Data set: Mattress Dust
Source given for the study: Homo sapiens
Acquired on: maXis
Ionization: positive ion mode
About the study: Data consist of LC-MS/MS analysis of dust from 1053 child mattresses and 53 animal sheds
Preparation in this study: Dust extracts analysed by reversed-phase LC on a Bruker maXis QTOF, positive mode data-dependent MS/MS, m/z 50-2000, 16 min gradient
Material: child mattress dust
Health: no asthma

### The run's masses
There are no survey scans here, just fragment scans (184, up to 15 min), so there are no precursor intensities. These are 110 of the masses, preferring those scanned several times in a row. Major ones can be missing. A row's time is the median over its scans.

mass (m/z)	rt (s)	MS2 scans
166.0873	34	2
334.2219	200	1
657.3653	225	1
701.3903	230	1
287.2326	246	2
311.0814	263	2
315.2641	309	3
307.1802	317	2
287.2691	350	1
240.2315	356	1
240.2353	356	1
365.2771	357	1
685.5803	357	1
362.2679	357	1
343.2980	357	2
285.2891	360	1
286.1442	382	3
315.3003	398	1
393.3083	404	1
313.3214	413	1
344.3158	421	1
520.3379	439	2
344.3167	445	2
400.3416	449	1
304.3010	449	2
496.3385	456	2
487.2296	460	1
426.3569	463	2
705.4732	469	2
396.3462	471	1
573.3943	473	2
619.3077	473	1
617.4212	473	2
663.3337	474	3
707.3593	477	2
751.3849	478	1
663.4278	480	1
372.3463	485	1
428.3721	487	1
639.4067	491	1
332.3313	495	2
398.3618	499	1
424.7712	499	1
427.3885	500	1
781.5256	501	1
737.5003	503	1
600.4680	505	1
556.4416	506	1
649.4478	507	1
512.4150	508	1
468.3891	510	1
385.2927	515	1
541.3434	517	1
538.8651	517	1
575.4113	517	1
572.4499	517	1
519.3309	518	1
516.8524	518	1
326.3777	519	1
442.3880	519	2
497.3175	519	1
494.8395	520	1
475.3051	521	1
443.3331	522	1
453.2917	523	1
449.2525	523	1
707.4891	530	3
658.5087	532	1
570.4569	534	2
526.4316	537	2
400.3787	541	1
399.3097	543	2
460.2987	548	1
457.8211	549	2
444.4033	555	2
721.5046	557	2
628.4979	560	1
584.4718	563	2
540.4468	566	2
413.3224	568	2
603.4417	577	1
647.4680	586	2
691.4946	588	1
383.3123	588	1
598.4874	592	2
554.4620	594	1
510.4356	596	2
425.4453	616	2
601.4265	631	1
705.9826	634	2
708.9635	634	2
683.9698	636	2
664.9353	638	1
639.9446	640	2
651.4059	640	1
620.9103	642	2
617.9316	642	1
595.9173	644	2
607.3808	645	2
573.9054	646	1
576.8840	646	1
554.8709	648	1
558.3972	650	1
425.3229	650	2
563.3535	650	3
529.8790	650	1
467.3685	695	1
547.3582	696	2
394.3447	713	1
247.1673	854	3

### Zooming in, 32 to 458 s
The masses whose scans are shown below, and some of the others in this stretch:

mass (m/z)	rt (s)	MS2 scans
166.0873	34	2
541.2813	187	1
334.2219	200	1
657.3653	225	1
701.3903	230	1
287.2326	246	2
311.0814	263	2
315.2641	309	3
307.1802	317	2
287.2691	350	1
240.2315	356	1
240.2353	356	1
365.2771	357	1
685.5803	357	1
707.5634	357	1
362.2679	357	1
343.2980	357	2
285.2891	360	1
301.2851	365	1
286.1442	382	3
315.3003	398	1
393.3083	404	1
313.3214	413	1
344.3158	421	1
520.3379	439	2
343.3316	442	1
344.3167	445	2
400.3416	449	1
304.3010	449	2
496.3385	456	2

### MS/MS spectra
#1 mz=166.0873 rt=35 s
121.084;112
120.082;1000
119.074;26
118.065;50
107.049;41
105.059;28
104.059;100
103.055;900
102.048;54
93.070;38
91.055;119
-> [M+H]+ of C9H11NO2: Phenylalanine, NC(Cc1ccccc1)C(=O)O. Likely class: Carboxylic acids and derivatives.
Annotated peaks: 91.055: C7H7+ benzyl/tropylium; 103.055: C8H7+; 107.049: C7H7O+; 118.065: C8H8N+; 120.082: C8H10N+ phenylalanine immonium
Structure candidates for C9H11NO2 [M+H]+, most likely first: Phenylalanine, NC(Cc1ccccc1)C(=O)O 93%; something else 7%

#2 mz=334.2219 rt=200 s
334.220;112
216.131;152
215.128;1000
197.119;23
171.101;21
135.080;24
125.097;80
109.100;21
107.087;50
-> Formula candidates: C16H32NO6+, score 0.63. Assuming C16H32NO6+: fragments: 215.128 C11H19O4+, 125.097 C8H13O+, 107.087 C8H11+.

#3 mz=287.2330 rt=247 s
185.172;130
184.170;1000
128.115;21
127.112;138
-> [M+H]+ of C15H30N2O3, probably carboxymethyl-dimethyl-[3-(octanoylamino)propyl]azanium, CCCCCCCC(=O)NCCC[N+](C)(C)CC(=O)[O-].
Annotated peaks: 127.112: C8H15O+ from *C(=O)CCCCCCC; 184.170: C11H22NO+ from *CCCNC(=O)CCCCCCC
Structure candidates for C15H30N2O3 [M+H]+, most likely first: carboxymethyl-dimethyl-[3-(octanoylamino)propyl]azanium, CCCCCCCC(=O)NCCC[N+](C)(C)CC(=O)[O-] 82%; something else 18%

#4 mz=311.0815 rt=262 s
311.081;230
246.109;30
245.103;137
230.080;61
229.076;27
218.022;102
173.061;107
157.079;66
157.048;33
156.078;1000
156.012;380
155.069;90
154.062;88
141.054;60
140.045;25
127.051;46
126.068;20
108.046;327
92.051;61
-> [M+H]+ of C12H14N4O4S, probably Sulfadimethoxine, COc1cc(NS(=O)(=O)c2ccc(N)cc2)nc(OC)n1.
Annotated peaks: 92.051: C3H10NS+; 108.046: C6H6NO+; 127.051: C5H7N2O2+; 141.054: C7H9O3+; 154.062: C6H8N3O2+ from *Nc1cc(OC)nc(OC)n1; 156.012: C6H6NO2S+ from *S(=O)(=O)c1ccc(N)cc1; 156.078: C6H10N3O2+ from *Nc1cc(OC)nc(OC)n1; 218.022: C6H8N3O4S+ from *S(=O)(=O)Nc1cc(OC)nc(OC)n1; 245.103: C12H13N4O2+; 311.081: precursor
Structure candidates for C12H14N4O4S [M+H]+, most likely first: Sulfadimethoxine, COc1cc(NS(=O)(=O)c2ccc(N)cc2)nc(OC)n1 79%; sulphamoprine, COc1cc(OC)nc(NS(=O)(=O)c2ccc(N)cc2)n1 9%; Sulfadoxine, COc1ncnc(NS(=O)(=O)c2ccc(N)cc2)c1OC 5%; something else 7%

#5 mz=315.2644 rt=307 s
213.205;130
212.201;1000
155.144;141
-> Tentatively 2-[3-(decanoylamino)propyl-dimethylazaniumyl]acetate, CCCCCCCCCC(=O)NCCC[N+](C)(C)CC(=O)[O-] (C17H34N2O3, [M+H]+).
Annotated peaks: 155.144: C10H19O+; 212.201: C13H26NO+
Structure candidates for C17H34N2O3 [M+H]+, most likely first: 2-[3-(decanoylamino)propyl-dimethylazaniumyl]acetate, CCCCCCCCCC(=O)NCCC[N+](C)(C)CC(=O)[O-] 54%; something else 46%

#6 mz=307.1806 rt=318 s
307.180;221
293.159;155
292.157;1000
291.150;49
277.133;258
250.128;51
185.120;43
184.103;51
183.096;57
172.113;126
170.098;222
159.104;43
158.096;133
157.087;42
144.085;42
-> Best ion formula, uncertain: C20H23N2O+.
Annotated peaks: 158.096: C11H12N+; 170.098: C12H12N+; 172.113: C12H14N+; 277.133: C18H17N2O+; 291.150: C19H19N2O+; 307.180: precursor

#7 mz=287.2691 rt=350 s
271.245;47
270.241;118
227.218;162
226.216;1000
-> Ion C16H35N2O2+, likely [M+H]+ of C16H34N2O2; structure open.
Annotated peaks: 226.216: C14H28NO+; 270.241: C16H32NO2+
Structure candidates for C16H34N2O2 [M+H]+, most likely first: N-[2-(2-hydroxyethylamino)ethyl]dodecanamide, CCCCCCCCCCCC(=O)NCCNCCO 47%; N-(2-aminoethyl)-N-(2-hydroxyethyl)dodecanamide, CCCCCCCCCCCC(=O)N(CCN)CCO 5%; something else 48%

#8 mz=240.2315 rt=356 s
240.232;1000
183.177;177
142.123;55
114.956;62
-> Best ion formula, uncertain: C15H30NO+. This scan alone may not settle the call.

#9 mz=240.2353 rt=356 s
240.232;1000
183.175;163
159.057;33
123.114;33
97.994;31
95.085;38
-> The ion is C15H30NO+.
Annotated peaks: 95.085: C7H11+; 183.175: C12H23O+; 240.232: precursor

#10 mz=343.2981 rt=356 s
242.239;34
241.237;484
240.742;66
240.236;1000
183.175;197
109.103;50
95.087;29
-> The ion is C19H39N2O3+. This ion alone may not settle the call. Some main peaks are unassigned, so the spectrum may be mixed.

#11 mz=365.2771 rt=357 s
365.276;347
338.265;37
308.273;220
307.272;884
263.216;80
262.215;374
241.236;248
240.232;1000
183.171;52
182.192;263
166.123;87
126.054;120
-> [M+Na]+ of C19H38N2O3: Lauramidopropyl betaine, CCCCCCCCCCCC(=O)NCCC[N+](C)(C)CC(=O)[O-], or an isomer much like it. Likely class: Carboxylic acids and derivatives.
Annotated peaks: 166.123: C10H16NO+; 182.192: C12H24N+; 240.232: C15H30NO+; 365.276: precursor

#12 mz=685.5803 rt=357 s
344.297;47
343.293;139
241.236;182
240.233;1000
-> Comes out with scan 11, and together they fit one molecule, C19H38N2O3, as [M+Na]+ there and [2M+H]+ here. That would make the ion C38H77N4O6+.
Annotated peaks: 240.233: C15H30NO+; 343.293: C19H39N2O3+

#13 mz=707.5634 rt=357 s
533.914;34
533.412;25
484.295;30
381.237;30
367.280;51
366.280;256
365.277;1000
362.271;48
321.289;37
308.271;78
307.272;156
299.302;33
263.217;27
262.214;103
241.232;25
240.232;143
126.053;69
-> Comes out with scan 11, and together they fit one molecule, C19H38N2O3, as [M+Na]+ there and [2M+Na]+ here. The ion is then C38H76N4NaO6+.
Annotated peaks: 240.232: C15H30NO+

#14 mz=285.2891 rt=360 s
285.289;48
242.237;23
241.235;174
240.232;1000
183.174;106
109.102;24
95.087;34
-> [M+H]+ of C17H36N2O; probably N-[3-(Dimethylamino)propyl]dodecanamide, CCCCCCCCCCCC(=O)NCCCN(C)C or a near isomer. Likely class: Fatty Acyls.
Annotated peaks: 183.174: C12H23O+; 240.232: C15H30NO+; 285.289: precursor

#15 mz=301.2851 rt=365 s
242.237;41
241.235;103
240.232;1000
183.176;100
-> [M+H]+ of C17H36N2O2; probably lauramidopropyl dimethylamine oxide, CCCCCCCCCCCC(=O)NCCC[N+](C)(C)[O-] or a near isomer.
Annotated peaks: 183.176: C12H23O+; 240.232: C15H30NO+

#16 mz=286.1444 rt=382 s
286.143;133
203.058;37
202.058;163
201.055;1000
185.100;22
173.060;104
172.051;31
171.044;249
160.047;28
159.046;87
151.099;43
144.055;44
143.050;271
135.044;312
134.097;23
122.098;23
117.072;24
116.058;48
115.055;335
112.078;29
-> [M+H]+, C17H19NO3, O=C(C=CC=Cc1ccc2c(c1)OCO2)N1CCCCC1, Piperine [level 2] Isomers are not excluded.
Annotated peaks: 115.055: C9H7+; 134.097: C9H12N+; 135.044: C8H7O2+; 143.050: C10H7O+; 159.046: C10H7O2+; 171.044: C11H7O2+; 173.060: C11H9O2+ from *C=CC=Cc1ccc2c(c1)OCO2; 201.055: C12H9O3+ from *C(=O)C=CC=Cc1ccc2c(c1)OCO2; 286.143: precursor

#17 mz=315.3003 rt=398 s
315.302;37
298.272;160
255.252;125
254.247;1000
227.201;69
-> Ion C18H39N2O2+, likely [M+H]+ of C18H38N2O2; structure open.
Annotated peaks: 227.201: C14H27O2+; 254.247: C16H32NO+; 298.272: C18H36NO2+; 315.302: precursor

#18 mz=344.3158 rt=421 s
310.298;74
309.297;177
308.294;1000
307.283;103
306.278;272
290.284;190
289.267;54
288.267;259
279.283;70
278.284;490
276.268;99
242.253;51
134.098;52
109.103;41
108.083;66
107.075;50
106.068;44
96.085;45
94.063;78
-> Ion C20H42NO3+, likely [M+H]+ of C20H41NO3; structure open.
Annotated peaks: 134.098: C9H12N+; 276.268: C19H34N+; 278.284: C19H36N+; 290.284: C20H36N+; 308.294: C20H38NO+

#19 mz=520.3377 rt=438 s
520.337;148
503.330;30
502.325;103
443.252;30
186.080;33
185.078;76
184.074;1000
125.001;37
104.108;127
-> Fragments are those of a lysophosphatidylcholine. Mass fits LPC 18:2, C26H50NO7P, as [M+H]+. The chain is known only by its carbons and double bonds.
Annotated peaks: 104.108: C5H14NO+; 502.325: C26H49NO6P+; 520.337: precursor

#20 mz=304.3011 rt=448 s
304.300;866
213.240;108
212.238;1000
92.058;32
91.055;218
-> [M]+ of C21H38N: Benzododecinium, CCCCCCCCCCCC[N+](C)(C)Cc1ccccc1, or an isomer much like it. Likely class: Benzene and substituted derivatives.
Annotated peaks: 91.055: C7H7+; 212.238: C14H30N+; 304.300: precursor

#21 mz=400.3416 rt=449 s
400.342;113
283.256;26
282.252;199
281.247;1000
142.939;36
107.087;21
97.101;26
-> Ion C23H46NO4+, likely [M]+ of C23H46NO4; structure open.
Annotated peaks: 281.247: C18H33O2+; 400.342: precursor
Structure candidates for C23H46NO4 [M]+, most likely first: CCCCCCC=CCCCCCCCC(=O)OCC[N+](C)(CCO)CCO 25%; 2-[(3S)-3-acetyloxyhexadecanoyl]oxyethyl-trimethylazanium, CCCCCCCCCCCCCC(CC(=O)OCC[N+](C)(C)C)OC(C)=O 9%; something else 66%

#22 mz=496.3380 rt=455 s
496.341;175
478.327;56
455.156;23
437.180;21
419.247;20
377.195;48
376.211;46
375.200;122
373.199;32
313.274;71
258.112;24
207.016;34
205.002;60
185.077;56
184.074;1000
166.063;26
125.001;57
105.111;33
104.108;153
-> LPC 16:0, C24H50NO7P, [M+H]+; lysophosphatidylcholine by its class-specific fragments.
Annotated peaks: 104.108: C5H14NO+; 125.001: C2H6O4P+; 313.274: C19H37O3+; 478.327: C24H49NO6P+; 496.341: precursor

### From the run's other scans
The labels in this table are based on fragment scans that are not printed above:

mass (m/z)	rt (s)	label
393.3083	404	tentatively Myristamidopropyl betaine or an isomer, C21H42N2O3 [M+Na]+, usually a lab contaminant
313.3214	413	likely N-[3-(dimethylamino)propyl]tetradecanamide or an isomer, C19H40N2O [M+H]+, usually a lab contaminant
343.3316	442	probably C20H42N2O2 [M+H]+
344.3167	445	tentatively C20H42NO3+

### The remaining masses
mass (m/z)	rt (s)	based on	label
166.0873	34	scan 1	Phenylalanine, C9H11NO2 [M+H]+
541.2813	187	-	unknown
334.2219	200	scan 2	unknown
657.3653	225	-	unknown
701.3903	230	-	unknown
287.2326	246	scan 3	likely carboxymethyl-dimethyl-[3-(octanoylamino)propyl]azanium, C15H30N2O3 [M+H]+, usually a lab contaminant
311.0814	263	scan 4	likely Sulfadimethoxine, C12H14N4O4S [M+H]+, often an added standard
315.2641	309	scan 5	tentatively 2-[3-(decanoylamino)propyl-dimethylazaniumyl]acetate, C17H34N2O3 [M+H]+, usually a lab contaminant
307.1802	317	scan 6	tentatively C20H23N2O+
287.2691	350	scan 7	probably C16H34N2O2 [M+H]+
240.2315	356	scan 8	tentatively C15H30NO+
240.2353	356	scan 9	C15H30NO+
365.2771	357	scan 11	Lauramidopropyl betaine or an isomer, C19H38N2O3 [M+Na]+, usually a lab contaminant
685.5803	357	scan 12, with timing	probably [2M+H]+ of the molecule that gives 365.2771 (Lauramidopropyl betaine or an isomer), usually a lab contaminant
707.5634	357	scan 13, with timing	probably [2M+Na]+ of the molecule that gives 365.2771 (Lauramidopropyl betaine or an isomer), usually a lab contaminant
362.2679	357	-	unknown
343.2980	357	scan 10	probably C19H39N2O3+ (the spectrum may be mixed)
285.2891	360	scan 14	likely N-[3-(Dimethylamino)propyl]dodecanamide or an isomer, C17H36N2O [M+H]+, usually a lab contaminant
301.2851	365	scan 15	likely lauramidopropyl dimethylamine oxide or an isomer, C17H36N2O2 [M+H]+, usually a lab contaminant
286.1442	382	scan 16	putatively Piperine, C17H19NO3 [M+H]+
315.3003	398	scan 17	probably C18H38N2O2 [M+H]+
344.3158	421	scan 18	probably C20H41NO3 [M+H]+
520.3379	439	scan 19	LPC 18:2, C26H50NO7P [M+H]+
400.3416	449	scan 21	probably C23H46NO4 [M]+
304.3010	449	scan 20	Benzododecinium or an isomer, C21H38N [M]+, usually a lab contaminant
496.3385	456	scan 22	LPC 16:0, C24H50NO7P [M+H]+

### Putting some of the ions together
- At 357 s, 3 masses probably come from one molecule, Lauramidopropyl betaine or an isomer (C19H38N2O3), usually a lab contaminant: 365.2771 [M+Na]+, 685.5803 [2M+H]+ and 707.5634 [2M+Na]+.